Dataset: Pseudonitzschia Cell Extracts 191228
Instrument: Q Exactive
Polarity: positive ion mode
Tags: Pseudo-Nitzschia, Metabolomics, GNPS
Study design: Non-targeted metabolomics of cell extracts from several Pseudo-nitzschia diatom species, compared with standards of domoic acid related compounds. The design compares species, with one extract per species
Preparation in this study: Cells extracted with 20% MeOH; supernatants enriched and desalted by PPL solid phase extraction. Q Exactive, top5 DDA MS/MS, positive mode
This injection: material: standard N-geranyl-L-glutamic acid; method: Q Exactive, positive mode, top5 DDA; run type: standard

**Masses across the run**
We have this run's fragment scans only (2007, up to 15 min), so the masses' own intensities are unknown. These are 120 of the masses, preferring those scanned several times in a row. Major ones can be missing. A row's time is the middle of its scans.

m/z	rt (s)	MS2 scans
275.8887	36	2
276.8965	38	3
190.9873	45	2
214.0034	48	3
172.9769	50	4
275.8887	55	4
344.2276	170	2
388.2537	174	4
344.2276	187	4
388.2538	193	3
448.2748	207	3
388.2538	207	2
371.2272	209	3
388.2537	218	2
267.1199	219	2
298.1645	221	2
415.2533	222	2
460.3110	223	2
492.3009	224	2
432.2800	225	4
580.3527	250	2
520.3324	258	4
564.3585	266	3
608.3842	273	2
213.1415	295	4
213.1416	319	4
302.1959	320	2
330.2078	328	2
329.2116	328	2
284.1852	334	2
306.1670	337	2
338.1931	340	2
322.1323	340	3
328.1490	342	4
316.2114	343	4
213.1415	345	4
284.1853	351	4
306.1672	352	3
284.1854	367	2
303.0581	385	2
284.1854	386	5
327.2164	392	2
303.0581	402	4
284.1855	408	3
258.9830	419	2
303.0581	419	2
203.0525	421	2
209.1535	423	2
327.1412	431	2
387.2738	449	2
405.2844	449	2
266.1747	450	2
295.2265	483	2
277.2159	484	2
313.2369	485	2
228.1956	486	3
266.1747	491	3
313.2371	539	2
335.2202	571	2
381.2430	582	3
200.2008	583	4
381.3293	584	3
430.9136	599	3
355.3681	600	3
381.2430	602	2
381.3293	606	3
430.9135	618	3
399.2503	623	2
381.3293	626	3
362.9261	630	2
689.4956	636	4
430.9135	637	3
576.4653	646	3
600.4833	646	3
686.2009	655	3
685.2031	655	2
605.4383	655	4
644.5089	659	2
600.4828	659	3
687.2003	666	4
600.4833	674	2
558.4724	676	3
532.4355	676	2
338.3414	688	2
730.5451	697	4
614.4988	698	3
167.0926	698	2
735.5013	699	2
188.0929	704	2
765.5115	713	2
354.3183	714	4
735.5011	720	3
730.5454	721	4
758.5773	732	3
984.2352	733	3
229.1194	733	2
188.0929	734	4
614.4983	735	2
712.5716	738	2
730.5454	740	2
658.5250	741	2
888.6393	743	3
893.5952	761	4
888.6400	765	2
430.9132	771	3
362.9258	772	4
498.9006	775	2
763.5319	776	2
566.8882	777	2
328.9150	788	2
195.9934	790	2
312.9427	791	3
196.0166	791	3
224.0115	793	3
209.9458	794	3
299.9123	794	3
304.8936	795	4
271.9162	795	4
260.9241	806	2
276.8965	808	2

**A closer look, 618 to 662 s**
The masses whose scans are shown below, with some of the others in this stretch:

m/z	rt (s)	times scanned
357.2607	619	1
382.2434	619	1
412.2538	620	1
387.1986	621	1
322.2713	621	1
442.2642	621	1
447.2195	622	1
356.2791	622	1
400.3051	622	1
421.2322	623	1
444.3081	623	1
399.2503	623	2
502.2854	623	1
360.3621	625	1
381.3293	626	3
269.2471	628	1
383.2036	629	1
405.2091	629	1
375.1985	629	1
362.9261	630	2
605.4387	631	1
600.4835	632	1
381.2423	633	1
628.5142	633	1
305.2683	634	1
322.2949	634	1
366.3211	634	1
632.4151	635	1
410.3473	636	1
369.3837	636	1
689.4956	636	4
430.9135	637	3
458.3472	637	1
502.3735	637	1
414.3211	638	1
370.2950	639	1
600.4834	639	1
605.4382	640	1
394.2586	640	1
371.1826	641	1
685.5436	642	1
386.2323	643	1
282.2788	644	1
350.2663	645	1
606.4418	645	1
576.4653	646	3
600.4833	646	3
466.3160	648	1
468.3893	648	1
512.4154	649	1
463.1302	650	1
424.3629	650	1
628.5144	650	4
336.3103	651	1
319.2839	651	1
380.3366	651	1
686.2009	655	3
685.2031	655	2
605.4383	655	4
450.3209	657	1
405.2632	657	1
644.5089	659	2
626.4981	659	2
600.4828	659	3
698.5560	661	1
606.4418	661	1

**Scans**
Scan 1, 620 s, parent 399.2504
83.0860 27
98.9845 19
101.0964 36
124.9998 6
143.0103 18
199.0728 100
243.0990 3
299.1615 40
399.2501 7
[M+H]+, C18H39O7P, CCCCOCCOP(=O)(OCCOCCCC)OCCOCCCC, Tri(butoxyethyl)phosphate [level 2]. Belongs to Organic phosphoric acids and derivatives.
Peak formulas, by exact mass: m/z 83.0860 C6H11+ | m/z 98.9845 H4O4P+ | m/z 101.0964 C6H13O+ from *CCOCCCC | m/z 124.9998 C2H6O4P+ | m/z 143.0103 C2H8O5P+ | m/z 199.0728 C6H16O5P+ | m/z 243.0990 C8H20O6P+ | m/z 299.1615 C12H28O6P+ from *OP(=O)(OCCOCCCC)OCCOCCCC | m/z 399.2501 C18H40O7P+ precursor

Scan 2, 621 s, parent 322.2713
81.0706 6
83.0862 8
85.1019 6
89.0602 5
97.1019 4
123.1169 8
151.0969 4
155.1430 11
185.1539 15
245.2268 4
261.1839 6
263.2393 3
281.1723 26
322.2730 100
Not annotated.

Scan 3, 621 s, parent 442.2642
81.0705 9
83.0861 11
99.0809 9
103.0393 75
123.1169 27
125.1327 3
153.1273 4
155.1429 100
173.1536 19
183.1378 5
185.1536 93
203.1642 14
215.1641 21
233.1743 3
Ion C19H40NO10+, likely [M+NH4]+ of C19H36O10; structure open. (p = 0.86).
Peak formulas, by exact mass: m/z 81.0705 C6H9+ | m/z 83.0861 C6H11+ | m/z 99.0809 C6H11O+ | m/z 103.0393 C4H7O3+ | m/z 123.1169 C9H15+ | m/z 155.1429 C10H19O+ | m/z 173.1536 C10H21O2+ | m/z 183.1378 C11H19O2+ | m/z 185.1536 C11H21O2+ | m/z 203.1642 C11H23O3+ | m/z 215.1641 C12H23O3+

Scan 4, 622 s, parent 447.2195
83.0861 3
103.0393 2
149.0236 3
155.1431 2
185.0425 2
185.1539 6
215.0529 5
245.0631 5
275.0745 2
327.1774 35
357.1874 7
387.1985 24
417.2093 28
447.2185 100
Comes out with scan 3, and the two masses fit one molecule, C19H36O10, as [M+NH4]+ there and [M+Na]+ here. That would make the ion C19H36NaO10+.

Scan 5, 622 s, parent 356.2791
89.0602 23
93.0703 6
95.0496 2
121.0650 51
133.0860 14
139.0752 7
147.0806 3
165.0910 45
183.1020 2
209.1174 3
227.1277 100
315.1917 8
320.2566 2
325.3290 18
The ion is C20H38NO4+. (p = 1.00). Class: Benzene and substituted derivatives.
Peak formulas, by exact mass: m/z 93.0703 C7H9+ | m/z 121.0650 C8H9O+ | m/z 139.0752 C8H11O2+ | m/z 165.0910 C10H13O2+ | m/z 227.1277 C12H19O4+

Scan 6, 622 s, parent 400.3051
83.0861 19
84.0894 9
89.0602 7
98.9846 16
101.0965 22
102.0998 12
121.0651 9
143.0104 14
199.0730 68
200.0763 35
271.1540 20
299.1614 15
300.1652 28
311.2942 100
Ion C22H42NO5+, likely [M+NH4]+ of C22H38O5; structure open.

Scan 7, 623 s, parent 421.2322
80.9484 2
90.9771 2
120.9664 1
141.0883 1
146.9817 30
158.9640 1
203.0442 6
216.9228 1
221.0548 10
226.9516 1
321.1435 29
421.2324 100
Elutes with scan 1, and the two masses fit one molecule, C18H39O7P, as [M+H]+ there and [M+Na]+ here. The ion is then C18H39NaO7P+.
Possible structures for C18H39O7P [M+Na]+ (probability): Tri(butoxyethyl)phosphate, CCCCOCCOP(=O)(OCCOCCCC)OCCOCCCC (0.17) | something else (0.83)
Peak formulas, by exact mass: m/z 141.0883 C6H14NaO2+ | m/z 146.9817 C2H5NaO4P+ | m/z 203.0442 C6H13NaO4P+ | m/z 221.0548 C6H15NaO5P+ | m/z 321.1435 C12H27NaO6P+ | m/z 421.2324 C18H39NaO7P+ precursor

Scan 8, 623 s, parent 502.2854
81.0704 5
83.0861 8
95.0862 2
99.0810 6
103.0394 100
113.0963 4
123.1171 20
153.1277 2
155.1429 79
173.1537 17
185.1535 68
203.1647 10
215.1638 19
Ion C21H44NO12+, likely [M+NH4]+ of C21H40O12; structure open. (p = 0.89).
Peak formulas, by exact mass: m/z 81.0704 C6H9+ | m/z 83.0861 C6H11+ | m/z 99.0810 C6H11O+ | m/z 103.0394 C4H7O3+ | m/z 123.1171 C9H15+ | m/z 155.1429 C10H19O+ | m/z 173.1537 C10H21O2+ | m/z 185.1535 C11H21O2+ | m/z 203.1647 C11H23O3+ | m/z 215.1638 C12H23O3+

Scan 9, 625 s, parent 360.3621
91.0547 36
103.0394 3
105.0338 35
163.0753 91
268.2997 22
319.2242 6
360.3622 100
The ion is C25H46N+.

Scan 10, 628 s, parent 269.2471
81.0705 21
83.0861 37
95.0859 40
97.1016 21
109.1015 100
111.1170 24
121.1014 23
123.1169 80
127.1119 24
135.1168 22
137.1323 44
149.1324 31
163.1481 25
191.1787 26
Ion C17H33O2+, likely [M+H]+ of C17H32O2; structure open. (p = 0.83).
Peak formulas, by exact mass: m/z 81.0705 C6H9+ | m/z 83.0861 C6H11+ | m/z 95.0859 C7H11+ | m/z 97.1016 C7H13+ | m/z 109.1015 C8H13+ | m/z 111.1170 C8H15+ | m/z 121.1014 C9H13+ | m/z 123.1169 C9H15+ | m/z 127.1119 C8H15O+ | m/z 135.1168 C10H15+ | m/z 137.1323 C10H17+

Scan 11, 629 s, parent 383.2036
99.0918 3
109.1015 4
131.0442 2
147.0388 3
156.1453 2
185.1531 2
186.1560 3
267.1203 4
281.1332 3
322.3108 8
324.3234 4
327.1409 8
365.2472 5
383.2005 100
Losses from the precursor: C4H8 to 327.1409.

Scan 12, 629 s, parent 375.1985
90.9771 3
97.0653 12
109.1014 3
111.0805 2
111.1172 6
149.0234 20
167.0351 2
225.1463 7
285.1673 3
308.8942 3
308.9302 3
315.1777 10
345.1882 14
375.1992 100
Ion C16H32NaO8+, likely [M+Na]+ of C16H32O8; structure open. (p = 0.82).
Peak formulas, by exact mass: m/z 97.0653 C6H9O+ | m/z 109.1014 C8H13+ | m/z 111.0805 C7H11O+ | m/z 111.1172 C8H15+ | m/z 149.0234 C8H5O3+ | m/z 167.0351 C8H7O4+ | m/z 225.1463 C11H22NaO3+ | m/z 285.1673 C13H26NaO5+ | m/z 315.1777 C14H28NaO6+ | m/z 345.1882 C15H30NaO7+ | m/z 375.1992 C16H32NaO8+ precursor

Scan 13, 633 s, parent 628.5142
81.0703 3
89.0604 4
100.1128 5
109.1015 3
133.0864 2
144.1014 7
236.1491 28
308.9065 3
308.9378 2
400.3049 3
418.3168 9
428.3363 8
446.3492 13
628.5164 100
Fragments are those of a DGTS or DGTA betaine lipid. Mass fits DGTS 26:0, C36H69NO7, as [M+H]+.
Peak formulas, by exact mass: m/z 81.0703 C6H9+ | m/z 100.1128 C6H14N+ | m/z 109.1015 C8H13+ | m/z 144.1014 C7H14NO2+ | m/z 236.1491 C10H22NO5+ | m/z 418.3168 C22H44NO6+ | m/z 446.3492 C24H48NO6+ | m/z 628.5164 C36H70NO7+ precursor

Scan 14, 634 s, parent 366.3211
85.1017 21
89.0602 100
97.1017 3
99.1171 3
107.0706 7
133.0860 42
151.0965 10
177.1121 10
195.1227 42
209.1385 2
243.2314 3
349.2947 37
Ion C19H44NO5+, likely [M+NH4]+ of C19H40O5; structure open. (p = 0.99). Class: Organooxygen compounds.
Possible structures for C19H40O5 [M+NH4]+ (probability): 2-[2-[2-(2-undecoxyethoxy)ethoxy]ethoxy]ethanol, CCCCCCCCCCCOCCOCCOCCOCCO (0.49) | something else (0.51)
Peak formulas, by exact mass: m/z 85.1017 C6H13+ | m/z 107.0706 C4H11O3+ | m/z 151.0965 C6H15O4+ | m/z 195.1227 C8H19O5+ | m/z 349.2947 C19H41O5+

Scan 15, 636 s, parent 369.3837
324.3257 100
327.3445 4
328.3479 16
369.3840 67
The ion is C23H49N2O+.

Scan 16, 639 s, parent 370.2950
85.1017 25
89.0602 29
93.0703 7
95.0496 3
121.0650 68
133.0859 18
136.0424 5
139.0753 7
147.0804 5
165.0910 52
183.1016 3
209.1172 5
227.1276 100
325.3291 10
Ion C21H40NO4+, likely [M+NH4]+ of C21H36O4; structure open. (p = 0.99).
Possible structures for C21H36O4 [M+NH4]+ (probability): CCCCCCC(C)(C)c1ccc(OCCOCCOCCO)cc1 (0.29) | something else (0.71)
Peak formulas, by exact mass: m/z 85.1017 C6H13+ | m/z 93.0703 C7H9+ | m/z 121.0650 C8H9O+ | m/z 139.0753 C8H11O2+ | m/z 147.0804 C10H11O+ | m/z 165.0910 C10H13O2+ | m/z 227.1276 C12H19O4+

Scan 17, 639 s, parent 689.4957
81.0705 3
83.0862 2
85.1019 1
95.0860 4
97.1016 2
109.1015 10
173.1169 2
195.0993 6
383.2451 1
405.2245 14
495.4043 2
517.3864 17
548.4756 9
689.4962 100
Ion formula probably C39H70NaO8+.
Peak formulas, by exact mass: m/z 81.0705 C6H9+ | m/z 83.0862 C6H11+ | m/z 85.1019 C6H13+ | m/z 95.0860 C7H11+ | m/z 97.1016 C7H13+ | m/z 109.1015 C8H13+ | m/z 173.1169 C9H17O3+ | m/z 195.0993 C9H16NaO3+ | m/z 405.2245 C21H34NaO6+ | m/z 517.3864 C30H54NaO5+ | m/z 689.4962 C39H70NaO8+ precursor

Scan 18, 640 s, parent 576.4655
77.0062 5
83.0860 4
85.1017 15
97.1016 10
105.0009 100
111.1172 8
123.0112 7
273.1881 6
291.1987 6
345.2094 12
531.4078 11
Ion C32H66NO5S+, likely [M+NH4]+ of C32H62O5S; structure open. (p = 0.95).
Peak formulas, by exact mass: m/z 77.0062 C2H5OS+ | m/z 83.0860 C6H11+ | m/z 85.1017 C6H13+ | m/z 97.1016 C7H13+ | m/z 105.0009 C3H5O2S+ | m/z 111.1172 C8H15+ | m/z 123.0112 C3H7O3S+ | m/z 273.1881 C15H29O2S+ | m/z 531.4078 C30H59O5S+

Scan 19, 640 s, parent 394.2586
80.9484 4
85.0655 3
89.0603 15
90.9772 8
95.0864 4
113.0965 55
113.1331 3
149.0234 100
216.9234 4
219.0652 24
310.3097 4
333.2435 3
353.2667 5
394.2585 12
Ion C22H36NO5+, likely [M+NH4]+ of C22H32O5; structure open. (p = 0.72).
Peak formulas, by exact mass: m/z 95.0864 C7H11+ | m/z 113.0965 C7H13O+ | m/z 149.0234 C8H5O3+ | m/z 394.2585 C22H36NO5+ precursor

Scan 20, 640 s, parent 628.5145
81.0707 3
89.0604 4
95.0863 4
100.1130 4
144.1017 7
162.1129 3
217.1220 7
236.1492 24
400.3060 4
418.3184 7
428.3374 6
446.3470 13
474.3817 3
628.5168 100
Fragments are those of a DGTS or DGTA betaine lipid. Mass fits DGTS 26:0, C36H69NO7, as [M+H]+.
Peak formulas, by exact mass: m/z 81.0707 C6H9+ | m/z 95.0863 C7H11+ | m/z 100.1130 C6H14N+ | m/z 144.1017 C7H14NO2+ | m/z 162.1129 C7H16NO3+ | m/z 217.1220 C14H17O2+ | m/z 236.1492 C10H22NO5+ | m/z 400.3060 C22H42NO5+ | m/z 418.3184 C22H44NO6+ | m/z 428.3374 C24H46NO5+ | m/z 628.5168 C36H70NO7+ precursor

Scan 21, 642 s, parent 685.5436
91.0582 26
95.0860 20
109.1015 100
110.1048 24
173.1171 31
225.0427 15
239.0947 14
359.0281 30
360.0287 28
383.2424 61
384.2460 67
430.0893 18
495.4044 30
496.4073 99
Not annotated.

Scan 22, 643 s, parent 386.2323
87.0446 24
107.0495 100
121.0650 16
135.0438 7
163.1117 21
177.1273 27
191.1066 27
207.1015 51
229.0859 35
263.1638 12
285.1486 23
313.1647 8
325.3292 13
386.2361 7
The ion is C23H32NO4+. (p = 0.95).
Peak formulas, by exact mass: m/z 87.0446 C4H7O2+ | m/z 107.0495 C7H7O+ | m/z 121.0650 C8H9O+ | m/z 135.0438 C8H7O2+ | m/z 163.1117 C11H15O+ | m/z 177.1273 C12H17O+ | m/z 191.1066 C12H15O2+ | m/z 207.1015 C12H15O3+ | m/z 229.0859 C14H13O3+ | m/z 263.1638 C16H23O3+ | m/z 285.1486 C18H21O3+ | m/z 386.2361 C23H32NO4+ precursor

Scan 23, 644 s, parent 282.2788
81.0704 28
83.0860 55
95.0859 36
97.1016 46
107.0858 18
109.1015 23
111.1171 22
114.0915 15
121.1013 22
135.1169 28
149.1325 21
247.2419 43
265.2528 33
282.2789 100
The ion is C18H36NO+. (p = 1.00). Class: Fatty Acyls.
Peak formulas, by exact mass: m/z 81.0704 C6H9+ | m/z 83.0860 C6H11+ | m/z 95.0859 C7H11+ | m/z 97.1016 C7H13+ | m/z 107.0858 C8H11+ | m/z 109.1015 C8H13+ | m/z 111.1171 C8H15+ | m/z 114.0915 C6H12NO+ | m/z 121.1013 C9H13+ | m/z 135.1169 C10H15+ | m/z 149.1325 C11H17+ | m/z 247.2419 C18H31+ | m/z 265.2528 C18H33O+ | m/z 282.2789 C18H36NO+ precursor

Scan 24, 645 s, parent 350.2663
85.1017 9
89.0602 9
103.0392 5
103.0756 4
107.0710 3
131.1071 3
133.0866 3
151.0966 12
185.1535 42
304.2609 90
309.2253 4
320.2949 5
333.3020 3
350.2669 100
The ion is C19H37NNaO3+. Another ion of the same compound would help confirm this. (p = 0.95).
Peak formulas, by exact mass: m/z 85.1017 C6H13+ | m/z 103.0392 C4H7O3+ | m/z 103.0756 C5H11O2+ | m/z 185.1535 C11H21O2+ | m/z 304.2609 C18H35NNaO+ | m/z 350.2669 C19H37NNaO3+ precursor

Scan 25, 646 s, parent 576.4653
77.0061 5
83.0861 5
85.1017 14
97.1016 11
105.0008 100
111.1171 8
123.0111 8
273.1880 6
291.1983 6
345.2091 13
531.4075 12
The ion is C32H66NO5S+. (p = 0.96).
Peak formulas, by exact mass: m/z 77.0061 C2H5OS+ | m/z 83.0861 C6H11+ | m/z 85.1017 C6H13+ | m/z 97.1016 C7H13+ | m/z 105.0008 C3H5O2S+ | m/z 111.1171 C8H15+ | m/z 123.0111 C3H7O3S+ | m/z 273.1880 C15H29O2S+ | m/z 531.4075 C30H59O5S+

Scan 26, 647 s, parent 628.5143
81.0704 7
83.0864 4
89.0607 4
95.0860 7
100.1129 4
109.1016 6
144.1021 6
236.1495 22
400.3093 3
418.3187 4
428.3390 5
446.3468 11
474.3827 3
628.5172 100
Lipid: DGTS 26:0 (C36H69NO7, [M+H]+).
Peak formulas, by exact mass: m/z 81.0704 C6H9+ | m/z 83.0864 C6H11+ | m/z 95.0860 C7H11+ | m/z 100.1129 C6H14N+ | m/z 109.1016 C8H13+ | m/z 144.1021 C7H14NO2+ | m/z 236.1495 C10H22NO5+ | m/z 428.3390 C24H46NO5+ | m/z 628.5172 C36H70NO7+ precursor

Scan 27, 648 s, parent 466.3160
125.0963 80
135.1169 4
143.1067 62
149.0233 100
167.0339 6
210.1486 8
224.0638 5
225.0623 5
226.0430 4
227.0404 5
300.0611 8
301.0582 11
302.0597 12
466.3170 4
The ion is C26H44NO6+. (p = 0.92).
Peak formulas, by exact mass: m/z 125.0963 C8H13O+ | m/z 135.1169 C10H15+ | m/z 143.1067 C8H15O2+ | m/z 149.0233 C8H5O3+ | m/z 167.0339 C8H7O4+ | m/z 210.1486 C12H20NO2+ | m/z 466.3170 C26H44NO6+ precursor

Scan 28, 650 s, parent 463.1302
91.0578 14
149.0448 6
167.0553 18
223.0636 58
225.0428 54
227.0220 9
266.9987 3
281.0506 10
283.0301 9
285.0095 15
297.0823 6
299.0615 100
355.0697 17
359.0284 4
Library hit: CC1CN(c2ccc(OC(F)(F)F)cc2)CC(C)N1S(=O)(=O)c1cccc2c1CC(C(=O)O)C2; C23H25F3N2O5S; [M+H-2H2O]+.
Peak formulas, by exact mass: m/z 91.0578 C4H11S+ | m/z 281.0506 C16H11NO2S+• | m/z 297.0823 C20H10FN2+ | m/z 299.0615 C16H13NO3S+• | m/z 355.0697 C19H10F3N2O2+

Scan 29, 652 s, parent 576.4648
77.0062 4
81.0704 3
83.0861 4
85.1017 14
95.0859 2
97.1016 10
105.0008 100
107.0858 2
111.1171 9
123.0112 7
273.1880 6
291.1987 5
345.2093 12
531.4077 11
Ion C32H66NO5S+, likely [M+NH4]+ of C32H62O5S; structure open. (p = 0.80). Class: Carboxylic acids and derivatives.
Possible structures for C32H62O5S [M+NH4]+ (probability): CCCCCCCCCCCCCCOC(=O)CCS(=O)CCC(=O)OCCCCCCCCCCCC (in silico) (0.19) | something else (0.81)
Peak formulas, by exact mass: m/z 77.0062 C2H5OS+ | m/z 83.0861 C6H11+ | m/z 85.1017 C6H13+ | m/z 97.1016 C7H13+ | m/z 105.0008 C3H5O2S+ | m/z 111.1171 C8H15+ | m/z 123.0112 C3H7O3S+ | m/z 273.1880 C15H29O2S+ | m/z 531.4077 C30H59O5S+

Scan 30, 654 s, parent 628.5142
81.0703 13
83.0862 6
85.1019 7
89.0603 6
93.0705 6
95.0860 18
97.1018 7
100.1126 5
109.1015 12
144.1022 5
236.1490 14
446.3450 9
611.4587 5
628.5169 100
[M+H]+ of DGTS 26:0, C36H69NO7 (rule-based lipid annotation).
Peak formulas, by exact mass: m/z 81.0703 C6H9+ | m/z 83.0862 C6H11+ | m/z 85.1019 C6H13+ | m/z 93.0705 C7H9+ | m/z 95.0860 C7H11+ | m/z 97.1018 C7H13+ | m/z 100.1126 C6H14N+ | m/z 109.1015 C8H13+ | m/z 144.1022 C7H14NO2+ | m/z 236.1490 C10H22NO5+ | m/z 628.5169 C36H70NO7+ precursor

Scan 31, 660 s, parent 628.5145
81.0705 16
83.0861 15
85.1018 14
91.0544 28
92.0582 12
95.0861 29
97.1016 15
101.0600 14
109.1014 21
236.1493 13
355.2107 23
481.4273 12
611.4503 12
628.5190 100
DGTS or DGTA betaine lipid; DGTS 26:0; C36H69NO7; [M+H]+.
Peak formulas, by exact mass: m/z 81.0705 C6H9+ | m/z 83.0861 C6H11+ | m/z 85.1018 C6H13+ | m/z 91.0544 C7H7+ | m/z 95.0861 C7H11+ | m/z 97.1016 C7H13+ | m/z 101.0600 C5H9O2+ | m/z 109.1014 C8H13+ | m/z 236.1493 C10H22NO5+ | m/z 481.4273 C30H57O4+ | m/z 628.5190 C36H70NO7+ precursor

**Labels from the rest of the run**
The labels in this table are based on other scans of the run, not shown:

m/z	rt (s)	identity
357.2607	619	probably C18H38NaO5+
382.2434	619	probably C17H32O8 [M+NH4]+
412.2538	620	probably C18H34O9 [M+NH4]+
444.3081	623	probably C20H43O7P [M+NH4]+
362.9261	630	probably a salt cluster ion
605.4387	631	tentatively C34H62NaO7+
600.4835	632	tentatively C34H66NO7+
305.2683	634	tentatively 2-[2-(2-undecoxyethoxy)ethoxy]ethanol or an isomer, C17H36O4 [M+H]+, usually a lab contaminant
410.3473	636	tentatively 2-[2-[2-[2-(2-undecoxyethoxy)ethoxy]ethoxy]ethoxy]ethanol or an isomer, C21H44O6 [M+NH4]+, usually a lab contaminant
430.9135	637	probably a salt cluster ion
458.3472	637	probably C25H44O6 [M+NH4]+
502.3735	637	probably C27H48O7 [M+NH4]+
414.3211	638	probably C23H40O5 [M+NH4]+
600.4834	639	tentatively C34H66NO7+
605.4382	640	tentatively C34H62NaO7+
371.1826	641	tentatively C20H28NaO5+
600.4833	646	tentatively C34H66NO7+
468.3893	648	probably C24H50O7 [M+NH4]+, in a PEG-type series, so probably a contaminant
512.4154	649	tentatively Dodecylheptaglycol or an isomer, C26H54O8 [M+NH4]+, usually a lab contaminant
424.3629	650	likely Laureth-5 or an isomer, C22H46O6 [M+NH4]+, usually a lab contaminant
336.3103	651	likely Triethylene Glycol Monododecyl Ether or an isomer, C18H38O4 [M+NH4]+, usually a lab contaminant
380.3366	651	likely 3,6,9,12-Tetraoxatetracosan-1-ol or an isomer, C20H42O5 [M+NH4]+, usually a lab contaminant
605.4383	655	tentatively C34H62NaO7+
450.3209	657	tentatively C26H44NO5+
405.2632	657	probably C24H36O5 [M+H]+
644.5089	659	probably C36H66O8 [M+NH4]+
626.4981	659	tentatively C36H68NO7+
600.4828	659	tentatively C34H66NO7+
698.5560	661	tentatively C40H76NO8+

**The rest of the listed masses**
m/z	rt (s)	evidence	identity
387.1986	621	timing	probably [M+Na]+ of the molecule that gives 382.2434 (C17H32O8)
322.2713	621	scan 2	no label
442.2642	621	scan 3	probably C19H36O10 [M+NH4]+
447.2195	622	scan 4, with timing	probably [M+Na]+ of the molecule that gives 442.2642 (C19H36O10)
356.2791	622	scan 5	C20H38NO4+
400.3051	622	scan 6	probably C22H38O5 [M+NH4]+
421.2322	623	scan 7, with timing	probably [M+Na]+ of the molecule that gives 399.2503 (putatively Tri(butoxyethyl)phosphate), usually a lab contaminant
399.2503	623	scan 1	putatively Tri(butoxyethyl)phosphate, C18H39O7P [M+H]+, usually a lab contaminant
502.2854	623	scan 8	probably C21H40O12 [M+NH4]+
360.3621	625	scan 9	probably C25H46N+
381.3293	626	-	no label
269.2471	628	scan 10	probably C17H32O2 [M+H]+
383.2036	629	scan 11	no label
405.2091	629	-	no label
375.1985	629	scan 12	probably C16H32O8 [M+Na]+
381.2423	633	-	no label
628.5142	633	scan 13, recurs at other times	DGTS 26:0, C36H69NO7 [M+H]+ (perhaps background, or a peak's tail)
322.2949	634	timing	probably [M+NH4]+ of the molecule that gives 305.2683 (tentatively 2-[2-(2-undecoxyethoxy)ethoxy]ethanol or an isomer), usually a lab contaminant
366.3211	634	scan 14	probably C19H40O5 [M+NH4]+
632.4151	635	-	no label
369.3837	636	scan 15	probably C23H49N2O+
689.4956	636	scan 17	tentatively C39H70NaO8+
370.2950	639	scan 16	probably C21H36O4 [M+NH4]+
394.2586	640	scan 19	probably C22H32O5 [M+NH4]+
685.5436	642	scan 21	no label
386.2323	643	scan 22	C23H32NO4+
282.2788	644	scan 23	C18H36NO+
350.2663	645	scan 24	probably C19H37NNaO3+
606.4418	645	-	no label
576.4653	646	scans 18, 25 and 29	probably C32H62O5S [M+NH4]+
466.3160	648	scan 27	C26H44NO6+
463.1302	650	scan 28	putatively CC1CN(c2ccc(OC(F)(F)F)cc2)CC(C)N1S(=O)(=O)c1cccc2c1CC(C(=O)O)C2, C23H25F3N2O5S [M+H-2H2O]+
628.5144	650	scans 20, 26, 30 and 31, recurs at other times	DGTS 26:0, C36H69NO7 [M+H]+ (perhaps background, or a peak's tail)
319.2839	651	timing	probably [M+H]+ of the molecule that gives 336.3103 (likely Triethylene Glycol Monododecyl Ether or an isomer), usually a lab contaminant
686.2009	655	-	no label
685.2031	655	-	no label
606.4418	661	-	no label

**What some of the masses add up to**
- At 619 s, 2 masses probably come from one molecule, C17H32O8: 382.2434 [M+NH4]+ and 387.1986 [M+Na]+.
- At 621 s, 2 masses probably come from one molecule, C19H36O10: 442.2642 [M+NH4]+ and 447.2195 [M+Na]+.
- At 623 s, 2 masses probably come from one molecule, putatively Tri(butoxyethyl)phosphate (C18H39O7P), usually a lab contaminant: 399.2503 [M+H]+ and 421.2322 [M+Na]+.
- At 634 s, 2 masses probably come from one molecule, tentatively 2-[2-(2-undecoxyethoxy)ethoxy]ethanol or an isomer (C17H36O4), usually a lab contaminant: 305.2683 [M+H]+ and 322.2949 [M+NH4]+.
- At 651 s, 2 masses probably come from one molecule, likely Triethylene Glycol Monododecyl Ether or an isomer (C18H38O4), usually a lab contaminant: 336.3103 [M+NH4]+ and 319.2839 [M+H]+.